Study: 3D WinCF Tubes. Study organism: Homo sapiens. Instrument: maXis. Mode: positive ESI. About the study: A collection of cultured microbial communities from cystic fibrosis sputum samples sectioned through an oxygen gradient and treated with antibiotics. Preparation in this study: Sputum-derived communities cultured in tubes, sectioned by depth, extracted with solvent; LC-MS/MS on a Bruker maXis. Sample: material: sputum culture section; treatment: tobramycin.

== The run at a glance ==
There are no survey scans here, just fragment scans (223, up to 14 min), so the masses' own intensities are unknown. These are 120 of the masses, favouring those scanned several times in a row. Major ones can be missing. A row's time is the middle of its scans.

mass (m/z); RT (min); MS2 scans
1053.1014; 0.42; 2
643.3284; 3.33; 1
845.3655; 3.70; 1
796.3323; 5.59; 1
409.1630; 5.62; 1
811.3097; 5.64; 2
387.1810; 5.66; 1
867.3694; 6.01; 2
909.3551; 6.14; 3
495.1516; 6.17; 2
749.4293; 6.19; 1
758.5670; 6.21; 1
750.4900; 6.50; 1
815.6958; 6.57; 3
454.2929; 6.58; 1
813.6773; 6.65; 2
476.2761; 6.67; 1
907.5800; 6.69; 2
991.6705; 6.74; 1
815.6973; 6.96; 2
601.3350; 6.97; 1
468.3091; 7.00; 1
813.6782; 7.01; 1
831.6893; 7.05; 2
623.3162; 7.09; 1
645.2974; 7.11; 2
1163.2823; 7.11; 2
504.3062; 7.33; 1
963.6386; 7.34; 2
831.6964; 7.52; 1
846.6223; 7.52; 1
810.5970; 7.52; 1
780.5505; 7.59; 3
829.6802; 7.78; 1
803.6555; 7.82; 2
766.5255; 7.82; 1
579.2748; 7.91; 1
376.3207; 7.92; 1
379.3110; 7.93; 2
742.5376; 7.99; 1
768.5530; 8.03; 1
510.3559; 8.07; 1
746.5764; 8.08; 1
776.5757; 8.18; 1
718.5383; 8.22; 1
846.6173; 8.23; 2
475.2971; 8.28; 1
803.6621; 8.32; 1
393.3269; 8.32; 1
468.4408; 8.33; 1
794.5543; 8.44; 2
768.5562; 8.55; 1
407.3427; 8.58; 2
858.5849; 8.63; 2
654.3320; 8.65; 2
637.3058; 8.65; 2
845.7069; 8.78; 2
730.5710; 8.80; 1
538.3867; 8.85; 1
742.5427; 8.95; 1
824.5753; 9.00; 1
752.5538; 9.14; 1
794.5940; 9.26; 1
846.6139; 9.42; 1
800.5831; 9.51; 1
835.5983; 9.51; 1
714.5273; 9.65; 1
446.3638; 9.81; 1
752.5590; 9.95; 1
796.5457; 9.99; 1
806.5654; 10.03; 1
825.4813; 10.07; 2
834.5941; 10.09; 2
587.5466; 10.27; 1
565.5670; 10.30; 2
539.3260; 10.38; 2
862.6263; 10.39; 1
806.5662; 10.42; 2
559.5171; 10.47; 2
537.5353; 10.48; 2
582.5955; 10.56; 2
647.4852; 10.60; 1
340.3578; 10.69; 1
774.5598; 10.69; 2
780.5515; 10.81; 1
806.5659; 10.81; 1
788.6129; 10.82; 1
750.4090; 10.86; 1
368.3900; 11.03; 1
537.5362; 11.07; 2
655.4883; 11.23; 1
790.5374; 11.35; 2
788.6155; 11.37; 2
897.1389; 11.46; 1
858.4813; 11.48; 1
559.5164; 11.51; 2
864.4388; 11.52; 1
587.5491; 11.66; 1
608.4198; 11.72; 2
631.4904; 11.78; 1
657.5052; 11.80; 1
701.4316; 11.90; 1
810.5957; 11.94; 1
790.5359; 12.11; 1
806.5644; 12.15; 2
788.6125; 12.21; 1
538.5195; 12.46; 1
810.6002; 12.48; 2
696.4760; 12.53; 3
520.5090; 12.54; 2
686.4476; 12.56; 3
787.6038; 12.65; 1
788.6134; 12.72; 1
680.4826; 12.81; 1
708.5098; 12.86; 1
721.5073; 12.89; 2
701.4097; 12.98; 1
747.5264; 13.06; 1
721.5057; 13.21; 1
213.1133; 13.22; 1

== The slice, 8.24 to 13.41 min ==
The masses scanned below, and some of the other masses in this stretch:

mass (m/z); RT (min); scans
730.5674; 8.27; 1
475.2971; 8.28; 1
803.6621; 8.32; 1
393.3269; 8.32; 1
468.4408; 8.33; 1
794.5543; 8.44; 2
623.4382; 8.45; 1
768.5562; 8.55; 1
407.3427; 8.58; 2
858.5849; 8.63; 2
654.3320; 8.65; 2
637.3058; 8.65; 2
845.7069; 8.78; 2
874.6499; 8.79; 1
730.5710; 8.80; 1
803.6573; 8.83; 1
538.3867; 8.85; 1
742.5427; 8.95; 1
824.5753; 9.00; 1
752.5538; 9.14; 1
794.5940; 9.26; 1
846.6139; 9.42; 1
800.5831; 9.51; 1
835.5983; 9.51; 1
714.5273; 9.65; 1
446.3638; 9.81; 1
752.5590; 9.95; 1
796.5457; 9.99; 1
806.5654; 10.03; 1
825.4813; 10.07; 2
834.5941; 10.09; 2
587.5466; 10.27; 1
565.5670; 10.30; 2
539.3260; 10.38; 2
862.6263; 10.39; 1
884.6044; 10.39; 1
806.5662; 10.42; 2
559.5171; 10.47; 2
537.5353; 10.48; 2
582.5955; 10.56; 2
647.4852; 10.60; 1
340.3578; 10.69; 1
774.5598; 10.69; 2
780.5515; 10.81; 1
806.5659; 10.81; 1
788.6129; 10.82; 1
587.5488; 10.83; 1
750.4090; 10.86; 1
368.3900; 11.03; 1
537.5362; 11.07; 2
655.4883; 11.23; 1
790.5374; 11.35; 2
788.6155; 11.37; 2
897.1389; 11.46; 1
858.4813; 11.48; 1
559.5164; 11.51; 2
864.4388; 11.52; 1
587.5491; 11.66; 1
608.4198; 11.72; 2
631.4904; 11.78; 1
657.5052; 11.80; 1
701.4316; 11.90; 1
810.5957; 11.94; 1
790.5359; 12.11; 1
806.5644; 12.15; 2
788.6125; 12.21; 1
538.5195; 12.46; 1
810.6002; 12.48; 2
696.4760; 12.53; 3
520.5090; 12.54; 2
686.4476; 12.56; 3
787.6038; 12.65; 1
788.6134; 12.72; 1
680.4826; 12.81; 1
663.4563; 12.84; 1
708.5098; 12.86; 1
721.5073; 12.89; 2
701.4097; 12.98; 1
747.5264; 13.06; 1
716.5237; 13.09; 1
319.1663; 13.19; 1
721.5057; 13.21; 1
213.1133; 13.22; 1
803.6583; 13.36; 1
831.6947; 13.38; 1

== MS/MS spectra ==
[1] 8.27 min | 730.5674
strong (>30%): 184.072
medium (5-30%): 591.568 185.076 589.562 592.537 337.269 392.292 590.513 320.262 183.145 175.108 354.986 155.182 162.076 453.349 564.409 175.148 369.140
Tentative composition C41H81NO7P+.
Peak formulas, by exact mass: 592.537: C34H75NO4P+; 591.568: C39H75O3+; 590.513: C37H68NO4+; 589.562: C36H78O3P+; 453.349: C27H50O3P+; 175.148: C13H19+; 162.076: C6H12NO4+

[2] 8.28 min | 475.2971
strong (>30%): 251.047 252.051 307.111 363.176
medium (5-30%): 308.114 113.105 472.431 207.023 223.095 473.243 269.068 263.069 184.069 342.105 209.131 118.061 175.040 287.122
Tentative composition C28H44O4P+.

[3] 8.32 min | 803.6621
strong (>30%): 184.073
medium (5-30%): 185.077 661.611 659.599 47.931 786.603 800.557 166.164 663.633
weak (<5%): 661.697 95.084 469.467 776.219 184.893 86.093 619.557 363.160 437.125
Tentative composition C45H92N2O7P+.
Peak formulas, by exact mass: 661.697: C44H89N2O+; 469.467: C29H61N2O2+; 95.084: C7H11+

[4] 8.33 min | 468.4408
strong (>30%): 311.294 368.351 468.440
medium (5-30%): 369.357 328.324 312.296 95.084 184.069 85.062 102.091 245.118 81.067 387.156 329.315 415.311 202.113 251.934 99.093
Tentative composition C29H58NO3+.
Peak formulas, by exact mass: 468.440: precursor; 368.351: C23H46NO2+; 311.294: C20H39O2+; 102.091: C5H12NO+; 95.084: C7H11+
Possible structures for C29H57NO3 [M+H]+ (probability): CCCCCCCCCCCCCCCCCC(=O)OCCN1C(C)(C)CC(O)CC1(C)C 19%; something else 81%

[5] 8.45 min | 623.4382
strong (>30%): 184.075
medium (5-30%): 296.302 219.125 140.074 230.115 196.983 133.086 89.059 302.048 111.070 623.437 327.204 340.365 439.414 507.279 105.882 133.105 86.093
Likely the lipid PC 23:1 (C31H60NO8P, [M+NH4]+).
Peak formulas, by exact mass: 623.437: precursor; 230.115: C7H21NO5P+

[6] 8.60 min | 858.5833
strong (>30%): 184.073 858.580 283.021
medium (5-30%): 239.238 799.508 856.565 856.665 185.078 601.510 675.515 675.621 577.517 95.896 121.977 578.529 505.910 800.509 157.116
Likely formula C46H84NO11P ([M+H]+, ion C46H85NO11P+).
Peak formulas, by exact mass: 858.580: precursor; 800.509: C42H75NO11P+; 799.508: C43H76O11P+; 577.517: C37H69O4+; 239.238: C16H31O+

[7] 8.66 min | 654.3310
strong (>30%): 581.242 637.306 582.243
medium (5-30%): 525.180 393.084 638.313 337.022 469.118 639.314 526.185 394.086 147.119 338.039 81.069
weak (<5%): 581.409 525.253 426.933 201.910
Tentative composition C33H54NO8P2+. This spectrum alone may not be enough to confirm it.
Peak formulas, by exact mass: 637.306: C33H51O8P2+; 581.242: C29H43O8P2+; 525.253: C27H43O6P2+; 525.180: C25H35O8P2+; 469.118: C21H27O8P2+; 393.084: C15H23O8P2+; 81.069: C6H9+
Possible structures for C33H50O8P2 [M+NH4]+ (probability): CC(C)(C)c1ccc(OP2(=O)OCC3(CO2)COP(=O)(Oc2ccc(C(C)(C)C)cc2C(C)(C)C)OC3)c(C(C)(C)C)c1 30%; something else 70%

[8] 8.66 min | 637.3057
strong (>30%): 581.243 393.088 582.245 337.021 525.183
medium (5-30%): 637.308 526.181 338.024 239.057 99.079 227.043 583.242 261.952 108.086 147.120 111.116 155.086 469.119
Tentative composition C33H51O8P2+.
Peak formulas, by exact mass: 637.308: precursor; 581.243: C29H43O8P2+; 525.183: C25H35O8P2+; 469.119: C21H27O8P2+; 393.088: C15H23O8P2+; 155.086: C12H11+; 111.116: C8H15+; 99.079: C6H11O+
Possible structures for C33H50O8P2 [M+H]+ (probability): CC(C)(C)c1ccc(OP2(=O)OCC3(CO2)COP(=O)(Oc2ccc(C(C)(C)C)cc2C(C)(C)C)OC3)c(C(C)(C)C)c1 47%; something else 53%

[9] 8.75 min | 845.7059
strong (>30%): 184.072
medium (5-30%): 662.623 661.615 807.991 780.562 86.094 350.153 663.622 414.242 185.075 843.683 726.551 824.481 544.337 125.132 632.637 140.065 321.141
Tentatively the lipid PC O-40:2 (C48H94NO7P, [M+NH4]+).
Peak formulas, by exact mass: 661.615: C43H81O4+; 125.132: C9H17+

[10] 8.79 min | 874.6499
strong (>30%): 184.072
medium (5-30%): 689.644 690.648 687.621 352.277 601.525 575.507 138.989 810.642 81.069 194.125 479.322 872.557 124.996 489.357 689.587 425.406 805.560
Likely the lipid PS 42:1 (C48H92NO10P, [M+H]+).
Peak formulas, by exact mass: 690.648: C41H89NO4P+; 689.644: C45H85O4+; 81.069: C6H9+

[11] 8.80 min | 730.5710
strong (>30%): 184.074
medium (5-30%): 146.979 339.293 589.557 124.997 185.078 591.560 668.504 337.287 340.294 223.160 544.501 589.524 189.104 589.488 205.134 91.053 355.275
Tentative composition C41H81NO7P+.
Peak formulas, by exact mass: 668.504: C38H71NO6P+; 589.557: C39H73O3+; 91.053: C7H7+

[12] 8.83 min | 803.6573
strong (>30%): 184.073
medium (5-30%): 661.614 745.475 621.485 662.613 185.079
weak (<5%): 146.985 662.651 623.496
Tentative composition C45H92N2O7P+. A better scan would help confirm this.
Peak formulas, by exact mass: 662.613: C39H85NO4P+; 623.496: C34H72O7P+; 621.485: C34H70O7P+

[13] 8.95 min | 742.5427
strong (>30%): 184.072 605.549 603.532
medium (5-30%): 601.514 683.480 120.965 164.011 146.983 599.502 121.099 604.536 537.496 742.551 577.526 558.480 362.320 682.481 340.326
Tentative composition C41H77NO8P+.
Peak formulas, by exact mass: 682.481: C38H69NO7P+; 605.549: C39H73O4+; 603.532: C39H71O4+; 601.514: C39H69O4+; 599.502: C39H67O4+; 164.011: C4H7NO4P+; 146.983: C4H4O4P+

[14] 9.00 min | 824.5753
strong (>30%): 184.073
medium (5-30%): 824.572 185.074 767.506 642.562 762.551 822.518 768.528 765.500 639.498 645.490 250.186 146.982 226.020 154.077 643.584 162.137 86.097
Likely the lipid PC 38:5;O (C46H82NO9P, [M+H]+).
Peak formulas, by exact mass: 824.572: precursor; 765.500: C43H74O9P+; 643.584: C39H79O6+; 146.982: C4H4O4P+; 86.097: C5H12N+

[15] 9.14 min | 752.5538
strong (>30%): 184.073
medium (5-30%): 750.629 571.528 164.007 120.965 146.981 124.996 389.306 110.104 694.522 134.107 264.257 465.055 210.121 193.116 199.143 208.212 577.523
Tentative composition C43H79NO7P+.

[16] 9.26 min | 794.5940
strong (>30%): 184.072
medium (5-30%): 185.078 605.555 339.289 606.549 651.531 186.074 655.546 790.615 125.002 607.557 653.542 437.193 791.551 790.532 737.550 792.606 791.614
Tentatively the lipid PC 34:0;O2 (C42H84NO10P, [M+H]+).
Peak formulas, by exact mass: 653.542: C36H78O7P+; 651.531: C36H76O7P+; 339.289: C21H39O3+

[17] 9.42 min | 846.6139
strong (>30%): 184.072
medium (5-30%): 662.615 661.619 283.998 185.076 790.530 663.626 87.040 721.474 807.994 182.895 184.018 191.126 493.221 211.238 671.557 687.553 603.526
Tentatively the lipid PS 40:1 (C46H88NO10P, [M+H]+). A better scan would help confirm this.
Peak formulas, by exact mass: 687.553: C43H75O6+; 671.557: C43H75O5+; 663.626: C43H83O4+; 662.615: C39H85NO4P+; 661.619: C40H86O4P+; 493.221: C22H38O10P+; 191.126: C9H19O4+

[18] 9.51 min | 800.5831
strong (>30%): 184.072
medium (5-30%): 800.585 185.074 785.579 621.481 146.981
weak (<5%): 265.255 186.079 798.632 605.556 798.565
Likely formula C44H82NO9P ([M+H]+, ion C44H83NO9P+).
Peak formulas, by exact mass: 800.585: precursor; 605.556: C36H78O4P+

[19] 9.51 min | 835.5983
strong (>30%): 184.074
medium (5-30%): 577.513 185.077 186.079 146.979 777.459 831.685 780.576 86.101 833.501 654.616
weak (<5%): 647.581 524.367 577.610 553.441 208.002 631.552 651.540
Tentative composition C47H84N2O8P+.
Peak formulas, by exact mass: 654.616: C44H80NO2+; 524.367: C26H55NO7P+

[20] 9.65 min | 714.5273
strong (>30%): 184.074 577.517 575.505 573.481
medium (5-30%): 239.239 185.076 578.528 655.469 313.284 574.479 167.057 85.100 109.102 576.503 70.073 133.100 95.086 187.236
Small ions: 95.086 C7H11+, 85.100 C6H13+.

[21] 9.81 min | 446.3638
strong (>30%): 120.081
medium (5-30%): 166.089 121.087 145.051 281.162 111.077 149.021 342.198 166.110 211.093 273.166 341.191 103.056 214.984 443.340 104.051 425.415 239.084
Likely formula C28H47NO3 ([M+H]+, ion C28H48NO3+).

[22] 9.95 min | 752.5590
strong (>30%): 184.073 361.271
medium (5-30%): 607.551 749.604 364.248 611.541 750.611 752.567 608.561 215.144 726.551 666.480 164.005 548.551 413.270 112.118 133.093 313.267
Tentative composition C43H79NO7P+.
Peak formulas, by exact mass: 666.480: C38H69NO6P+; 611.541: C41H71O3+; 608.561: C38H74NO4+; 364.248: C21H34NO4+; 361.271: C23H37O3+

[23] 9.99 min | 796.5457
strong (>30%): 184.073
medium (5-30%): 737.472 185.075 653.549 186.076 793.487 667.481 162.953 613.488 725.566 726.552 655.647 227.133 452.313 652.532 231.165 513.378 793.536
Likely formula C44H78NO9P ([M+H]+, ion C44H79NO9P+).
Peak formulas, by exact mass: 737.472: C41H70O9P+; 653.549: C43H73O4+; 452.313: C22H47NO6P+

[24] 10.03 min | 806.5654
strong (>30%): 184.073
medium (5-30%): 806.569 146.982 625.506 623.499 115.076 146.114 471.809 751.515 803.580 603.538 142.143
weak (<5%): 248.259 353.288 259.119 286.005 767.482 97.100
Likely formula C46H80NO8P ([M+H]+, ion C46H81NO8P+).
Peak formulas, by exact mass: 806.569: precursor; 115.076: C6H11O2+; 97.100: C7H13+

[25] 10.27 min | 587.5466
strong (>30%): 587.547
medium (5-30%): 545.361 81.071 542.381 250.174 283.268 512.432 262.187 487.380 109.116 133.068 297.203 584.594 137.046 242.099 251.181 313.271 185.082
Tentative composition C36H72N2NaO2+. Another ion of the same compound would help confirm this.

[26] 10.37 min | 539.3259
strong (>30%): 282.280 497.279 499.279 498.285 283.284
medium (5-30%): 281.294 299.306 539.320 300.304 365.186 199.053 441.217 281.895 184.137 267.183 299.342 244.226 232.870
Tentative composition C31H49NaO4P+. Another ion of the same compound would help confirm this.

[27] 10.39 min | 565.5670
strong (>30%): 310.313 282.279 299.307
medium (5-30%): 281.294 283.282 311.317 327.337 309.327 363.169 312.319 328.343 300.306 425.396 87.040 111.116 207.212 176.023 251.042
Composition C36H73N2O2+; not identified further. Likely class: Fatty Acyls. A better scan would help confirm this.
Peak formulas, by exact mass: 327.337: C20H43N2O+; 309.327: C20H41N2+; 299.307: C18H39N2O+; 282.279: C18H36NO+; 281.294: C18H37N2+; 111.116: C8H15+

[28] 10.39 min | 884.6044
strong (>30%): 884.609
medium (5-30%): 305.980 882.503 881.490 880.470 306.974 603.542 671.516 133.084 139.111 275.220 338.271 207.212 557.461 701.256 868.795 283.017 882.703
Likely the lipid Hex2Cer 34:1;O2 (C46H87NO13, [M+Na]+). Another ion of the same compound would help confirm this.
Peak formulas, by exact mass: 884.609: precursor; 671.516: C40H72NaO6+; 338.271: C20H36NO3+; 275.220: C15H31O4+; 139.111: C9H15O+

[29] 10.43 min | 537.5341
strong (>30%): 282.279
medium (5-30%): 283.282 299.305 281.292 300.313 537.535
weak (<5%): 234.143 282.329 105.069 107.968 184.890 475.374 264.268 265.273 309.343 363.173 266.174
Tentatively N-[2-(hexadecanoylamino)ethyl]hexadecanamide, CCCCCCCCCCCCCCCC(=O)NCCNC(=O)CCCCCCCCCCCCCCC or a related isomer (C34H68N2O2, [M+H]+).
Peak formulas, by exact mass: 537.535: precursor; 299.305: C18H39N2O+; 282.279: C18H36NO+; 281.292: C18H37N2+; 264.268: C18H34N+; 105.069: C8H9+

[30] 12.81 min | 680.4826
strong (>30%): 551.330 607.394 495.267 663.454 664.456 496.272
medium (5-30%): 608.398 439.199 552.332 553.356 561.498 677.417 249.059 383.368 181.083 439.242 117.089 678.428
Likely Tris(2,4-di-tert-butylphenyl)phosphate, CC(C)(C)c1ccc(OP(=O)(Oc2ccc(C(C)(C)C)cc2C(C)(C)C)Oc2ccc(C(C)(C)C)cc2C(C)(C)C)c(C(C)(C)C)c1 (C42H63O4P, [M+NH4]+). A better scan would help confirm this.
Peak formulas, by exact mass: 663.454: C42H64O4P+; 607.394: C38H56O4P+; 561.498: C40H65O+; 551.330: C34H48O4P+; 495.267: C30H40O4P+; 439.199: C26H32O4P+; 383.368: C28H47+
Possible structures for C42H63O4P [M+NH4]+ (probability): Tris(2,4-di-tert-butylphenyl)phosphate, CC(C)(C)c1ccc(OP(=O)(Oc2ccc(C(C)(C)C)cc2C(C)(C)C)Oc2ccc(C(C)(C)C)cc2C(C)(C)C)c(C(C)(C)C)c1 71%; something else 29%

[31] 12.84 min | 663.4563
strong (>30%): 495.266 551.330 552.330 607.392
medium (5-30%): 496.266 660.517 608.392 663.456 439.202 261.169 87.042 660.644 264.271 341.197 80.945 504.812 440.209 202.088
Appears at about the same time as scan 30, and together they fit one molecule, C42H63O4P, as [M+NH4]+ there and [M+H]+ here. Tentatively Tris(2,4-di-tert-butylphenyl)phosphate, CC(C)(C)c1ccc(OP(=O)(Oc2ccc(C(C)(C)C)cc2C(C)(C)C)Oc2ccc(C(C)(C)C)cc2C(C)(C)C)c(C(C)(C)C)c1 or a related isomer (C42H63O4P, [M+H]+).
Peak formulas, by exact mass: 663.456: precursor; 607.392: C38H56O4P+; 551.330: C34H48O4P+; 495.266: C30H40O4P+; 439.202: C26H32O4P+
Possible structures for C42H63O4P [M+H]+ (probability): Tris(2,4-di-tert-butylphenyl)phosphate, CC(C)(C)c1ccc(OP(=O)(Oc2ccc(C(C)(C)C)cc2C(C)(C)C)Oc2ccc(C(C)(C)C)cc2C(C)(C)C)c(C(C)(C)C)c1 43%; tris(2,6-ditert-butylphenyl) phosphate, CC(C)(C)c1cccc(C(C)(C)C)c1OP(=O)(Oc1c(C(C)(C)C)cccc1C(C)(C)C)Oc1c(C(C)(C)C)cccc1C(C)(C)C 10%; something else 47%

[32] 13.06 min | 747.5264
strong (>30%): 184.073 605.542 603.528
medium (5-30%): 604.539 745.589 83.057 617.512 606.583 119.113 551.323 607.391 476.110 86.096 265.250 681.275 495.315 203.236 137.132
Small ions: 137.132 C10H17+, 86.096 C5H12N+.

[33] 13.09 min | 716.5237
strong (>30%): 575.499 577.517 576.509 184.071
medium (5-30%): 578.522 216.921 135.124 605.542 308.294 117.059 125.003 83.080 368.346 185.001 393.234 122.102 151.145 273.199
Tentative composition C39H75NO8P+.
Peak formulas, by exact mass: 577.517: C37H69O4+; 576.509: C33H71NO4P+; 575.499: C37H67O4+; 308.294: C20H38NO+

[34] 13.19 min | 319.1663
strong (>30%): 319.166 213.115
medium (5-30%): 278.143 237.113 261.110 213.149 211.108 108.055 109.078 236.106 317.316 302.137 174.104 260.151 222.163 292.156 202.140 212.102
Precursor loses NH3 to 302.137, HCN to 292.156.

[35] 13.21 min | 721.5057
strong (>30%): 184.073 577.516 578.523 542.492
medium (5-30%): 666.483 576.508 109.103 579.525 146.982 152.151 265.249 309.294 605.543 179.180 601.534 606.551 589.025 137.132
Small ions: 137.132 C10H17+.

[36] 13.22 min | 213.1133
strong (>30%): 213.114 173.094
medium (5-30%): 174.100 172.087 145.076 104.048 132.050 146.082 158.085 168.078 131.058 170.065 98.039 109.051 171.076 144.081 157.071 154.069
Tentative composition C12H13N4+.

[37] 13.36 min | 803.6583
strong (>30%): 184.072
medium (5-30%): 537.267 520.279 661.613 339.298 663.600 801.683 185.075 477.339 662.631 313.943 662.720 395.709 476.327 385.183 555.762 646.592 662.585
Tentatively the lipid SM 40:1;O3 (C45H91N2O7P, [M+H]+). A better scan would help confirm this.
Peak formulas, by exact mass: 339.298: C20H39N2O2+

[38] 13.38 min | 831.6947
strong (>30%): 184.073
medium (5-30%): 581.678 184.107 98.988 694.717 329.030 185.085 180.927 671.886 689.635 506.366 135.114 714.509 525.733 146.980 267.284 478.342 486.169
Tentatively the lipid SM 42:0;O4 (C47H97N2O8P, [M+H-H2O]+).

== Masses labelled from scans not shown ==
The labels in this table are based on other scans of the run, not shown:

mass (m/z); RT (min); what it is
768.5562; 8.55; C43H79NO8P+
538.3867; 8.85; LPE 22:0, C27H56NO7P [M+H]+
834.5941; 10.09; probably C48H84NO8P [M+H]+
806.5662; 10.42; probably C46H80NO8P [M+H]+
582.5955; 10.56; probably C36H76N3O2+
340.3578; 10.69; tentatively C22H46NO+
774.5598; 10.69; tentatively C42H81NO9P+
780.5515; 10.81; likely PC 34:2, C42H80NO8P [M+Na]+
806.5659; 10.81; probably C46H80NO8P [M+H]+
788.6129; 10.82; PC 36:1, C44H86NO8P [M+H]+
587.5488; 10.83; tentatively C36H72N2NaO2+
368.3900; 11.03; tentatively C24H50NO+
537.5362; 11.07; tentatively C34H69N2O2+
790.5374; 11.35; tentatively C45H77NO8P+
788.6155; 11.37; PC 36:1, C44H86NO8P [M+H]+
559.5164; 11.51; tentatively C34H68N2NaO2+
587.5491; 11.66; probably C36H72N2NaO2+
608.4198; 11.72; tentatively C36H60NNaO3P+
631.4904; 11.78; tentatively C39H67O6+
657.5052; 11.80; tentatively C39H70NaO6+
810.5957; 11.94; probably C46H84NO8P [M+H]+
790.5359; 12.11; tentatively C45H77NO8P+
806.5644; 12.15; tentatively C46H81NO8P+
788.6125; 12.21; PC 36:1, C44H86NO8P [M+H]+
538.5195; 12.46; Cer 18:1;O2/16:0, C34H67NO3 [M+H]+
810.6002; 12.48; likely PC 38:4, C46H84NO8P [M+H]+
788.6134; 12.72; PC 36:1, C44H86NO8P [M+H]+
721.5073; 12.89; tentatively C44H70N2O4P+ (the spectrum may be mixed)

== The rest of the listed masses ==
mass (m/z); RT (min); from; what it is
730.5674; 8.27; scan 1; tentatively C41H81NO7P+
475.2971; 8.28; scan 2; tentatively C28H44O4P+
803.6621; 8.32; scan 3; tentatively C45H92N2O7P+
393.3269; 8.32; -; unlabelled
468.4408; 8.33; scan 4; tentatively C29H58NO3+
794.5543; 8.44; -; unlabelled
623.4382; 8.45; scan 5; likely PC 23:1, C31H60NO8P [M+NH4]+
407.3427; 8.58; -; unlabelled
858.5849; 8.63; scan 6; probably C46H84NO11P [M+H]+
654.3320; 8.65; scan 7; tentatively C33H54NO8P2+
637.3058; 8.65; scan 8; tentatively C33H51O8P2+
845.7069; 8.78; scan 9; tentatively PC O-40:2, C48H94NO7P [M+NH4]+
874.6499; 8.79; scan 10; likely PS 42:1, C48H92NO10P [M+H]+
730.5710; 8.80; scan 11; tentatively C41H81NO7P+
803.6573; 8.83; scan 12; tentatively C45H92N2O7P+
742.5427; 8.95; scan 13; tentatively C41H77NO8P+
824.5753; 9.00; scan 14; likely PC 38:5;O, C46H82NO9P [M+H]+
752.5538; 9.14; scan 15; tentatively C43H79NO7P+
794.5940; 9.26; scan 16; tentatively PC 34:0;O2, C42H84NO10P [M+H]+
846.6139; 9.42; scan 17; tentatively PS 40:1, C46H88NO10P [M+H]+
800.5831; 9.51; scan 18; probably C44H82NO9P [M+H]+
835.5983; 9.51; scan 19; tentatively C47H84N2O8P+
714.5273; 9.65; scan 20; unlabelled
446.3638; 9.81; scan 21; probably C28H47NO3 [M+H]+
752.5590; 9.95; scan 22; tentatively C43H79NO7P+
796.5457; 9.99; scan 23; probably C44H78NO9P [M+H]+
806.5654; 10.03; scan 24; probably C46H80NO8P [M+H]+
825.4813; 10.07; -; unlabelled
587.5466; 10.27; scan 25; tentatively C36H72N2NaO2+
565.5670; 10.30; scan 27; probably C36H73N2O2+
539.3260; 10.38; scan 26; tentatively C31H49NaO4P+
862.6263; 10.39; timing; probably [M+H]+ of the molecule that gives 884.6044 (likely Hex2Cer 34:1;O2)
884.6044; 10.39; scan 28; likely Hex2Cer 34:1;O2, C46H87NO13 [M+Na]+
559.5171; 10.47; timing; probably [M+Na]+ of the molecule that gives 537.5353 (tentatively N-[2-(hexadecanoylamino)ethyl]hexadecanamide or an isomer), usually a lab contaminant
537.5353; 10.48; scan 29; tentatively N-[2-(hexadecanoylamino)ethyl]hexadecanamide or an isomer, C34H68N2O2 [M+H]+, usually a lab contaminant
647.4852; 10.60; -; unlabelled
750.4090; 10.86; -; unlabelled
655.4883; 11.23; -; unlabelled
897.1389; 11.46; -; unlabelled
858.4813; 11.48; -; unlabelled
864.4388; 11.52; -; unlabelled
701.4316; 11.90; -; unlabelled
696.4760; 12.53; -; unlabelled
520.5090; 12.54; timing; probably [M+H-H2O]+ of the molecule that gives 538.5195 (Cer 18:1;O2/16:0)
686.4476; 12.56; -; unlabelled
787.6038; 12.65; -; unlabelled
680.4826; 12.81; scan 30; likely Tris(2,4-di-tert-butylphenyl)phosphate, C42H63O4P [M+NH4]+, usually a lab contaminant
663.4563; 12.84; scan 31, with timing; probably [M+H]+ of the molecule that gives 680.4826 (likely Tris(2,4-di-tert-butylphenyl)phosphate), usually a lab contaminant
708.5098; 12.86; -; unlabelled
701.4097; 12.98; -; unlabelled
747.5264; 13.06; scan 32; unlabelled
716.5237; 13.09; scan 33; tentatively C39H75NO8P+
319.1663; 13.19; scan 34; unlabelled
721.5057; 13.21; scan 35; unlabelled
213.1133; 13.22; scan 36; tentatively C12H13N4+
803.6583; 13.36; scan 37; tentatively SM 40:1;O3, C45H91N2O7P [M+H]+
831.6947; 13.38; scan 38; tentatively SM 42:0;O4, C47H97N2O8P [M+H-H2O]+

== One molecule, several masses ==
- At 10.39 min, 2 masses probably come from one molecule, likely Hex2Cer 34:1;O2 (C46H87NO13): 884.6044 [M+Na]+ and 862.6263 [M+H]+.
- At 10.48 min, 2 masses probably come from one molecule, tentatively N-[2-(hexadecanoylamino)ethyl]hexadecanamide or an isomer (C34H68N2O2), usually a lab contaminant: 537.5353 [M+H]+ and 559.5171 [M+Na]+.
- At 12.46 min, 2 masses probably come from one molecule, Cer 18:1;O2/16:0 (C34H67NO3): 538.5195 [M+H]+ and 520.5090 [M+H-H2O]+.
- At 12.81 min, 2 masses probably come from one molecule, likely Tris(2,4-di-tert-butylphenyl)phosphate (C42H63O4P), usually a lab contaminant: 680.4826 [M+NH4]+ and 663.4563 [M+H]+.